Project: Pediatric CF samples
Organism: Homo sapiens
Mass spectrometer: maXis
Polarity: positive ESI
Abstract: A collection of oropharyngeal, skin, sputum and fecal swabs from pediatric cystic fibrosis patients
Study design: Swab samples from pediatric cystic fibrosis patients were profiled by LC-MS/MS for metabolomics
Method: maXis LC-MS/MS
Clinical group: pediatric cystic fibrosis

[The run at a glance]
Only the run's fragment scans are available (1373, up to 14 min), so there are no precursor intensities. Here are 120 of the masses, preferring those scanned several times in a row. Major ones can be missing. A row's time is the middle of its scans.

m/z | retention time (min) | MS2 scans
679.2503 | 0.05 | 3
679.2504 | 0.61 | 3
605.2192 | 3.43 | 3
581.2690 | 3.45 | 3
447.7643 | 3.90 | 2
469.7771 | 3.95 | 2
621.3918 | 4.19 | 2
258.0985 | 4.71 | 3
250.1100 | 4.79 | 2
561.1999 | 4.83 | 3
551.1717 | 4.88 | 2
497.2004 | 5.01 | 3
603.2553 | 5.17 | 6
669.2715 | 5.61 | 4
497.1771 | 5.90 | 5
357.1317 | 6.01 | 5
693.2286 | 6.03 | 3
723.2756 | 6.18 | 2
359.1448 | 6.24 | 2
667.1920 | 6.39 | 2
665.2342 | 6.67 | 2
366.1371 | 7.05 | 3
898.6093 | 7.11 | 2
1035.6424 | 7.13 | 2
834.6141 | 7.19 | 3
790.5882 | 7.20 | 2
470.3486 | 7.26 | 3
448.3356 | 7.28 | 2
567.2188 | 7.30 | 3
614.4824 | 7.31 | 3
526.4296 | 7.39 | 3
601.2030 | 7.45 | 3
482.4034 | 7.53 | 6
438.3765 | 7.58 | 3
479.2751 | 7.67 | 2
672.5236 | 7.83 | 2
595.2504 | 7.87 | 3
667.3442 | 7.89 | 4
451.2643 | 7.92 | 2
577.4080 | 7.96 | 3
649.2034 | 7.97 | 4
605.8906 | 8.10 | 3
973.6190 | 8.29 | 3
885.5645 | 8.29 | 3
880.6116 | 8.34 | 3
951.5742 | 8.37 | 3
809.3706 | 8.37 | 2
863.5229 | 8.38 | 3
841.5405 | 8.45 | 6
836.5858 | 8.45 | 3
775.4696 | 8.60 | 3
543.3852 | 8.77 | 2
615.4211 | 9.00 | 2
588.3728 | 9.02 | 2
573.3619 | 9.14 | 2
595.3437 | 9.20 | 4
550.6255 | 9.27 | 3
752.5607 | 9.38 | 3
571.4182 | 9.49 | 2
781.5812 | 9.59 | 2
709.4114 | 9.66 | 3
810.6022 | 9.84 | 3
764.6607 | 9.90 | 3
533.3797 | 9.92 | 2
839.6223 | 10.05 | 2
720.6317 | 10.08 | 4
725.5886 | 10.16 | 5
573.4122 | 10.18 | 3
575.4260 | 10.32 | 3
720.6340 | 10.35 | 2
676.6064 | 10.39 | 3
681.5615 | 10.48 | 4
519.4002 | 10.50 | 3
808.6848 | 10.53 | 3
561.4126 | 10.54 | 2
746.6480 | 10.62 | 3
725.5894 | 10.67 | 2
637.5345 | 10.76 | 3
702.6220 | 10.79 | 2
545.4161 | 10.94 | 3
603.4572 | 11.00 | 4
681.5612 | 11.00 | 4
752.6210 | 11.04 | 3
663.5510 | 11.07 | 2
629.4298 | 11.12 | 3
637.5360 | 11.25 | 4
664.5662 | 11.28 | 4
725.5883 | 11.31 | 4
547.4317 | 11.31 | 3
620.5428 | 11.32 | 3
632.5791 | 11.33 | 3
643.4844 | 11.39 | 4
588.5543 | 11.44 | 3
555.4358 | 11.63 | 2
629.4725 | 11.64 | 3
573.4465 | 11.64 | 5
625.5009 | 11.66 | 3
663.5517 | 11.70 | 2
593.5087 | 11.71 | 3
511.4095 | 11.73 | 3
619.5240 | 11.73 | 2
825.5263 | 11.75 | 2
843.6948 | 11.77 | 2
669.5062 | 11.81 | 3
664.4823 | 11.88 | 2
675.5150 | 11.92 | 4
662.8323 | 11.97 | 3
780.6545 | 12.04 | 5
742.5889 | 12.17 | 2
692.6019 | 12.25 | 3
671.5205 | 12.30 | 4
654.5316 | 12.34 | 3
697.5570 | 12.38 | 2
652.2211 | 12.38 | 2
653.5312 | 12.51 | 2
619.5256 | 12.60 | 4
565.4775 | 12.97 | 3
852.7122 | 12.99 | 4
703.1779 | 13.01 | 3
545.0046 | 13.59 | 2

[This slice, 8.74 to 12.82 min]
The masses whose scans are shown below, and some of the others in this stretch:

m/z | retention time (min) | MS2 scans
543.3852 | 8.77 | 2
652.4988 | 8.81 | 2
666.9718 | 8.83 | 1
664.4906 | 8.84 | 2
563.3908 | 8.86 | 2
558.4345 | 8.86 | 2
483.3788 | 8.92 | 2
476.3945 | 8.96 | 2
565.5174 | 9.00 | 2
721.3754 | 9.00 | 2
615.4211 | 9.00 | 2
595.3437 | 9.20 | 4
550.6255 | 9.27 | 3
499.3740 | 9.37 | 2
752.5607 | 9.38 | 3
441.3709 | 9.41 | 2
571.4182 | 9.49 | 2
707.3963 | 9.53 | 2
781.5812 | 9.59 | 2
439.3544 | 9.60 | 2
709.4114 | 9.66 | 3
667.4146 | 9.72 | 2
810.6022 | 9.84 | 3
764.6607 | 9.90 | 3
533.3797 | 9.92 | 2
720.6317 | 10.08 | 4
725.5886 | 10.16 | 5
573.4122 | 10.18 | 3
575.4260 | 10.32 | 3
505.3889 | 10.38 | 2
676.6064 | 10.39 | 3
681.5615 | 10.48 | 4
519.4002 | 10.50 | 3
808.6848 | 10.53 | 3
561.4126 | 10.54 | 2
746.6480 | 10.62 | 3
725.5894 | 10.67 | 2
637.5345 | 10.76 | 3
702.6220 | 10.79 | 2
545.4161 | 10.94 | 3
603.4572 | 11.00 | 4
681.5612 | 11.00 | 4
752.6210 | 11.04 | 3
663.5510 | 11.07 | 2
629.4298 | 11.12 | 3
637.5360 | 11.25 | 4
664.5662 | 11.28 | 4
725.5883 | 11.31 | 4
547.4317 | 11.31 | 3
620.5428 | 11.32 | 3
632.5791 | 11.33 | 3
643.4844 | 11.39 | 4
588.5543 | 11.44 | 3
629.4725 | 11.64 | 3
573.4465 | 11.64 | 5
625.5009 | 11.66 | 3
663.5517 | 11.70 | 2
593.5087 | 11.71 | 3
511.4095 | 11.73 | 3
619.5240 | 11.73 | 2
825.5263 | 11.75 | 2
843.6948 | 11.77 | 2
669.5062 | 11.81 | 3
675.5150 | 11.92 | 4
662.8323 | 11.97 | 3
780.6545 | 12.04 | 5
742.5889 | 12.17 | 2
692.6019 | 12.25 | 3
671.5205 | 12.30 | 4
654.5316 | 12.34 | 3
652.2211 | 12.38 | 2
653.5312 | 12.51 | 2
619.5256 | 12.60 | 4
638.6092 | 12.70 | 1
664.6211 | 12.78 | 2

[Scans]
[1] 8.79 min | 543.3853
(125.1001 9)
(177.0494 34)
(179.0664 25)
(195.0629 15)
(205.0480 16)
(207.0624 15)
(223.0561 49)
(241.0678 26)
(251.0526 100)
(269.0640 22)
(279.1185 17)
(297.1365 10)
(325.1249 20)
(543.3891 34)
Ion formula probably C28H56NaO8+. This ion alone may not settle the call.

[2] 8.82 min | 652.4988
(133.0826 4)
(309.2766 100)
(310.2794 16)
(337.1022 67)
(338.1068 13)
Tentatively CCCCCCCCC=CCCCCCCCC(=O)OCCOCCOCCOCCOCCOCCOCCOCCO or a related isomer (C34H66O10, [M+NH4]+). Estimated probability 0.59. Class: Fatty Acyls.
Annotated peaks: 309.2766 C20H37O2+

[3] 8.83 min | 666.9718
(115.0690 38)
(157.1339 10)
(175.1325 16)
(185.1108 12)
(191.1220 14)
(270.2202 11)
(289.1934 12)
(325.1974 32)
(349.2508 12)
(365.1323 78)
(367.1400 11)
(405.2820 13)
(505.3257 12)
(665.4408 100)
Low-mass fragments fit 157.1339 C8H17N2O+. No confident formula. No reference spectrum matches.

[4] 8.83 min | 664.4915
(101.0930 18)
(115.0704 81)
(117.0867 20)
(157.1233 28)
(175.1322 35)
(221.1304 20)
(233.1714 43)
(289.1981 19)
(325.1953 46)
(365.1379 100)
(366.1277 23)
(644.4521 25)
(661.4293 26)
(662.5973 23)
Ion formula probably C35H71NO8P+. This scan alone may not settle the call.

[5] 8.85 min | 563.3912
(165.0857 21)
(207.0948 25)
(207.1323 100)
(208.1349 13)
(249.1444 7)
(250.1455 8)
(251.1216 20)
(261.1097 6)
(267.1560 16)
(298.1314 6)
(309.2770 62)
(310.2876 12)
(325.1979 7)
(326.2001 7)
Ion formula probably C31H56NaO7+. This ion alone may not settle the call. Much of the strong signal is not assigned to this ion.

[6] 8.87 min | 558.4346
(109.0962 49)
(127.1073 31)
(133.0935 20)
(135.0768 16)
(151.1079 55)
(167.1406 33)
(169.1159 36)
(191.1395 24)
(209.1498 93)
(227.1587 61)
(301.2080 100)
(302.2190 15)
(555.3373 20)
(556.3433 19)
Ion formula probably C31H60NO7+. This scan alone may not settle the call. Much of the strong signal is not assigned to this ion.

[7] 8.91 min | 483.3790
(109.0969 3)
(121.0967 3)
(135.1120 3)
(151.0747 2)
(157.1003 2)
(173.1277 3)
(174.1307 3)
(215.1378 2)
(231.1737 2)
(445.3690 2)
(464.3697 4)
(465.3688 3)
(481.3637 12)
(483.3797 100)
Neutral losses: H2O to 465.3688. Low-mass fragments fit 157.1003 C12H13+, 135.1120 C5H15N2O2+, 121.0967 C4H13N2O2+. No confident formula. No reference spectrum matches.

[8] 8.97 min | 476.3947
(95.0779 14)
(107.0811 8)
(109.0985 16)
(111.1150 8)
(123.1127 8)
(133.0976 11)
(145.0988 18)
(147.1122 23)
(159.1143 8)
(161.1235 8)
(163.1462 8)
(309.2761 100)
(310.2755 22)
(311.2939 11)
Ion formula probably C26H54NO6+. This scan alone may not settle the call. Much of the strong signal is not assigned to this ion.

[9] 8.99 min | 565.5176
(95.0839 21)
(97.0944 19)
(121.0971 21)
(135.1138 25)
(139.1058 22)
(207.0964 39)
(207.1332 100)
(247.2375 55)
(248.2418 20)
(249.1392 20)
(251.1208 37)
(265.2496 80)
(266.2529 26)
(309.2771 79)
Ion formula probably C36H69O4+. This scan alone may not settle the call. Much of the strong signal is not assigned to this ion.

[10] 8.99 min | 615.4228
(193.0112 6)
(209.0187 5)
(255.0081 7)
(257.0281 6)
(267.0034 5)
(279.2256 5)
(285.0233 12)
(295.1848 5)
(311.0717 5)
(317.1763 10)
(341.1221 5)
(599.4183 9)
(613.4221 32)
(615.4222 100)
No confident formula. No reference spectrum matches.

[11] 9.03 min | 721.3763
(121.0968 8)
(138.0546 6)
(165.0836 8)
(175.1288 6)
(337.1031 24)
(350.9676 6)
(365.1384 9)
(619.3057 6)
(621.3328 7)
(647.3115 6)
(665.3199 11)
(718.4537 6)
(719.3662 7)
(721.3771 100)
Low-mass fragments fit 138.0546 C7H8NO2+, 121.0968 C4H13N2O2+. No confident formula. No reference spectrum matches.

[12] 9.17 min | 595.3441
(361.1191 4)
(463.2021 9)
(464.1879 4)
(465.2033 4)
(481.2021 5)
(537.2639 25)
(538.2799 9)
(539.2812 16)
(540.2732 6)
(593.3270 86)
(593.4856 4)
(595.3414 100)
Ion formula probably C30H52NaO10+.

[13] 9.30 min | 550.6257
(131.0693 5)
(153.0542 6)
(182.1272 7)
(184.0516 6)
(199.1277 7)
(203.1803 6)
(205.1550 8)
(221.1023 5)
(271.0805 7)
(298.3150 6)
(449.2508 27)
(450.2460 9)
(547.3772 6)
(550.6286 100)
Low-mass fragments fit 153.0542 C8H9O3+. No confident formula. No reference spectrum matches.

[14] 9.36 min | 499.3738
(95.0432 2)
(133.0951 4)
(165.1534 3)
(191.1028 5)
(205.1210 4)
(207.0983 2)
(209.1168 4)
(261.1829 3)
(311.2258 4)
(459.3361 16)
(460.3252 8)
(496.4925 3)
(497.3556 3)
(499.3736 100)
Ion formula probably C30H52NaO4+.

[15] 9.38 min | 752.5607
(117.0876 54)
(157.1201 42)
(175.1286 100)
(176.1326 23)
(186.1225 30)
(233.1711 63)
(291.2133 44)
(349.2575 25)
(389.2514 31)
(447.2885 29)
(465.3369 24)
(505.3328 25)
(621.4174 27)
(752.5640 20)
Ion formula probably C43H79NO7P+. This scan alone may not settle the call.

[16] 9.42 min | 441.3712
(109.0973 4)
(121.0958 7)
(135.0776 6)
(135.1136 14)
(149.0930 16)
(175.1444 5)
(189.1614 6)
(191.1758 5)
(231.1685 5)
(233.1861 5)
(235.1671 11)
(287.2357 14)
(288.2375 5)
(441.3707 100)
Ion formula C30H49O2+; adduct and structure open. This scan alone may not settle the call.

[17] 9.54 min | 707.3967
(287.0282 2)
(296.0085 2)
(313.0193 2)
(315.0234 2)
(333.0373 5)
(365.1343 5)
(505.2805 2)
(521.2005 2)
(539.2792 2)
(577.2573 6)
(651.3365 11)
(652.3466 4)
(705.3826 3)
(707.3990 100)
Neutral losses: C4H8 to 651.3365. No confident formula. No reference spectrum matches.

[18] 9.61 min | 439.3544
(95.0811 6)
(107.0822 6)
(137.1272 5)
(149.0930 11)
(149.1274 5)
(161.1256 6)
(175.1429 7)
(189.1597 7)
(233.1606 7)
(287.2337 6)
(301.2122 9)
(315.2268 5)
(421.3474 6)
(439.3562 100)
Ion formula C30H47O2+; adduct and structure open.

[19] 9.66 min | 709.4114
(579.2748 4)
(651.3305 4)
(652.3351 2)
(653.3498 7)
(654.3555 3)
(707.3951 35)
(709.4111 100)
Neutral losses: C4H8 to 653.3498. Tentative formulas, best first: C31H66O15P+, score 0.16. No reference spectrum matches.

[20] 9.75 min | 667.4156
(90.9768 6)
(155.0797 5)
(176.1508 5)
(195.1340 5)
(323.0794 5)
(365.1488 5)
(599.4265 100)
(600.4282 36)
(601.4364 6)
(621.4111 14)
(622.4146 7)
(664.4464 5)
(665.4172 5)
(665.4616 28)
Ion formula probably C38H60NaO8+. This scan alone may not settle the call. Estimated probability 0.80.
Annotated peaks: 195.1340 C10H20NaO2+; 621.4111 C37H58NaO6+

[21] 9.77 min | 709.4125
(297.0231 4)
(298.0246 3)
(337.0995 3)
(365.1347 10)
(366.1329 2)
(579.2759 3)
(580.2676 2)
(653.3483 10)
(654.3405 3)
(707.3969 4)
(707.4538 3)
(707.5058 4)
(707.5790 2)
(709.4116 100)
Neutral losses: C4H8 to 653.3483. No confident formula. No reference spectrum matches.

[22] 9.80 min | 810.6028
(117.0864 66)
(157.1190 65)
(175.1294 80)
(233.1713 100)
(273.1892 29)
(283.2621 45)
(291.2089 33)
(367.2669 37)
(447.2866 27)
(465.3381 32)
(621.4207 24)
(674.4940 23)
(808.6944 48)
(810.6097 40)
Ion formula probably C46H85NO8P+. This scan alone may not settle the call.

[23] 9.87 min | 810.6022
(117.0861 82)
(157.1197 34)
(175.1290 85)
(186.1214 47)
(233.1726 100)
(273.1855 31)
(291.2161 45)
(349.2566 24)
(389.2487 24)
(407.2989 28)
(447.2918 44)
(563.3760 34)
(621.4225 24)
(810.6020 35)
Ion formula probably C46H85NO8P+. This scan alone may not settle the call.

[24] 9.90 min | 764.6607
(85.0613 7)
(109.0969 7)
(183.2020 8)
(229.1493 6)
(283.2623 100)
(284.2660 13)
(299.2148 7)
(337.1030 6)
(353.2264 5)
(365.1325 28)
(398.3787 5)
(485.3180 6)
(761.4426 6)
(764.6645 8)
Ion formula probably C43H90NO9+. This scan alone may not settle the call. Estimated probability 0.71.
Structure candidates for C43H86O9 [M+NH4]+, most likely first: CCCCCCCCCCCCCCCC(=O)OCCOCCOCCOCCOCCOCCOCCOCCCCCCCCCCCCC: 0.34; other: 0.66
Annotated peaks: 283.2623 C18H35O2+; 398.3787 C28H48N+; 764.6645 C43H90NO9+ precursor

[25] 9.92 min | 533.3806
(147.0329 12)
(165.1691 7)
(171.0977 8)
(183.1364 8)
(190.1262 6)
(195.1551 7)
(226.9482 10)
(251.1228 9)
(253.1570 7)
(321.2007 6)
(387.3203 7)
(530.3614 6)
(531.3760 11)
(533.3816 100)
Ion formula probably C30H54NaO6+. This ion alone may not settle the call.

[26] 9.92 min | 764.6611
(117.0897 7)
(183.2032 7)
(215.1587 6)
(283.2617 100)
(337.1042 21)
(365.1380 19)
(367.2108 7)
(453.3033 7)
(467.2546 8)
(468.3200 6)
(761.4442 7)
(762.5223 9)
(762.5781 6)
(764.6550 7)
Ion formula probably C43H90NO9+. This scan alone may not settle the call. Estimated probability 0.72.
Structure candidates for C43H86O9 [M+NH4]+, most likely first: CCCCCCCCCCCCCCCC(=O)OCCOCCOCCOCCOCCOCCOCCOCCCCCCCCCCCCC: 0.34; other: 0.66
Annotated peaks: 117.0897 C6H13O2+; 283.2617 C18H35O2+; 453.3033 C22H45O9+; 764.6550 C43H90NO9+ precursor

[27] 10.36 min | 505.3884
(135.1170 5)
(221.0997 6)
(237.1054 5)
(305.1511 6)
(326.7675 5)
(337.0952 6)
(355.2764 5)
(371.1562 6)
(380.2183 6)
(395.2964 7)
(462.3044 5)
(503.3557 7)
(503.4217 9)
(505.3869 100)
Ion formula probably C31H53O5+. This scan alone may not settle the call.

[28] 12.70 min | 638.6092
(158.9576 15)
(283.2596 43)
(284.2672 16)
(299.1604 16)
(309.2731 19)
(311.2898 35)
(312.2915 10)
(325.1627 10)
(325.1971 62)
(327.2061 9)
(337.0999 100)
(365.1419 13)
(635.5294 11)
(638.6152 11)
Ion formula probably C40H80NO4+. This scan alone may not settle the call.

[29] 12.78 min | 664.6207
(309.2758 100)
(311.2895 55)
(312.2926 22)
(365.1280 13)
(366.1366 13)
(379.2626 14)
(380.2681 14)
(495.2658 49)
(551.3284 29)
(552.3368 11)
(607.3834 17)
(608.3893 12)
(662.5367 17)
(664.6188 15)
Ion formula probably C42H82NO4+. This scan alone may not settle the call. Much of the strong signal is not assigned to this ion.

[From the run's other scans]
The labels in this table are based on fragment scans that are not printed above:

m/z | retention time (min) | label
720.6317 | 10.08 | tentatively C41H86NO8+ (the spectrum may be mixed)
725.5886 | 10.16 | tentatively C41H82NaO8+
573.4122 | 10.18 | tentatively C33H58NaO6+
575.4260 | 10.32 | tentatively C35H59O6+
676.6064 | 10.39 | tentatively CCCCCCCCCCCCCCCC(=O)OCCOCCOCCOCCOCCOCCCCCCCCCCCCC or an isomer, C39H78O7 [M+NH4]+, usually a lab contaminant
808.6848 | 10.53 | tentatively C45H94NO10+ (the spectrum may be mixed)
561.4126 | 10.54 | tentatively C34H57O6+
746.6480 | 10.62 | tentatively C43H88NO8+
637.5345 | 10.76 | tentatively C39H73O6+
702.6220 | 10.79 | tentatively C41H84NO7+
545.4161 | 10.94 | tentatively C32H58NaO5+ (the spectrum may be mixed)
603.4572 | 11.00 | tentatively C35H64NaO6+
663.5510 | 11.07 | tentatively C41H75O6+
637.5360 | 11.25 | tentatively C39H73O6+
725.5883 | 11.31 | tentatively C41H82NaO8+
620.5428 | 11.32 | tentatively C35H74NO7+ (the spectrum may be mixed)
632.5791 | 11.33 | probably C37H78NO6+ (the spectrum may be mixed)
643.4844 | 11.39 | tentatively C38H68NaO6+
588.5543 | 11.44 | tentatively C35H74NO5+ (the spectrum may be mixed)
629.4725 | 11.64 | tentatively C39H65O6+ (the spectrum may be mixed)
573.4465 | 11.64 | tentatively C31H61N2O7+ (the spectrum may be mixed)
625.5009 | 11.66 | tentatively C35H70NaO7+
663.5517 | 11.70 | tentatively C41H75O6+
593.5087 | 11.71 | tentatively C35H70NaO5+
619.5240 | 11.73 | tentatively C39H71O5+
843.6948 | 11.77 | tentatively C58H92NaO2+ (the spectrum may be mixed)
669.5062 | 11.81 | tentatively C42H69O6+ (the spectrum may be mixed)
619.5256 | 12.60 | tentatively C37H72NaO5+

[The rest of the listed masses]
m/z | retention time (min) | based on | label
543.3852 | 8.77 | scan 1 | tentatively C28H56NaO8+
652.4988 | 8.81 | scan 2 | tentatively CCCCCCCCC=CCCCCCCCC(=O)OCCOCCOCCOCCOCCOCCOCCOCCO or an isomer, C34H66O10 [M+NH4]+, usually a lab contaminant
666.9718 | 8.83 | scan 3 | unknown
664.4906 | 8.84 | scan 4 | tentatively C35H71NO8P+
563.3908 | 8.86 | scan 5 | tentatively C31H56NaO7+ (the spectrum may be mixed)
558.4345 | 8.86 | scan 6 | tentatively C31H60NO7+ (the spectrum may be mixed)
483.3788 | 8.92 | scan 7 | unknown
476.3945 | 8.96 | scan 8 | tentatively C26H54NO6+ (the spectrum may be mixed)
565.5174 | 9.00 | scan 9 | tentatively C36H69O4+ (the spectrum may be mixed)
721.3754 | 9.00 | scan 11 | unknown
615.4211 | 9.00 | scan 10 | unknown
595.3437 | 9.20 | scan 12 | tentatively C30H52NaO10+
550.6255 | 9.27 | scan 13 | unknown
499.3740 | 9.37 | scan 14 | tentatively C30H52NaO4+
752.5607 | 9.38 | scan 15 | tentatively C43H79NO7P+
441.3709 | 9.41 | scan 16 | probably C30H49O2+
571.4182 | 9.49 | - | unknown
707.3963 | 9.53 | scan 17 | unknown
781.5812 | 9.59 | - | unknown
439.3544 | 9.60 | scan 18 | probably C30H47O2+
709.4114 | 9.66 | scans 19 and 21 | unknown
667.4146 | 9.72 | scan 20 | tentatively C38H60NaO8+
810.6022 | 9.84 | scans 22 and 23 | tentatively C46H85NO8P+
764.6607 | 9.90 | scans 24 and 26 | tentatively C43H90NO9+
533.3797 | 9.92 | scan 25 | tentatively C30H54NaO6+
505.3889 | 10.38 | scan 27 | tentatively C31H53O5+
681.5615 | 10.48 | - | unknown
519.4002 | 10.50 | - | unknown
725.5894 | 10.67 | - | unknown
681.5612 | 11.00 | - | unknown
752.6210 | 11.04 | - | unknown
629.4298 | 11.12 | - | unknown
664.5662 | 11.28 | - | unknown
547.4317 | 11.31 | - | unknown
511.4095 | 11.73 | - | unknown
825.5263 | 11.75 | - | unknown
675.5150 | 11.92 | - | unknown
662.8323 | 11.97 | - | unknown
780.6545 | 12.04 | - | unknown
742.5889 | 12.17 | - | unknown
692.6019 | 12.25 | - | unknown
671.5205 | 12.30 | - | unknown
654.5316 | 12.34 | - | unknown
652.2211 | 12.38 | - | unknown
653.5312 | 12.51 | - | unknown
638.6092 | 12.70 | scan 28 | tentatively C40H80NO4+
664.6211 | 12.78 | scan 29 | tentatively C42H82NO4+ (the spectrum may be mixed)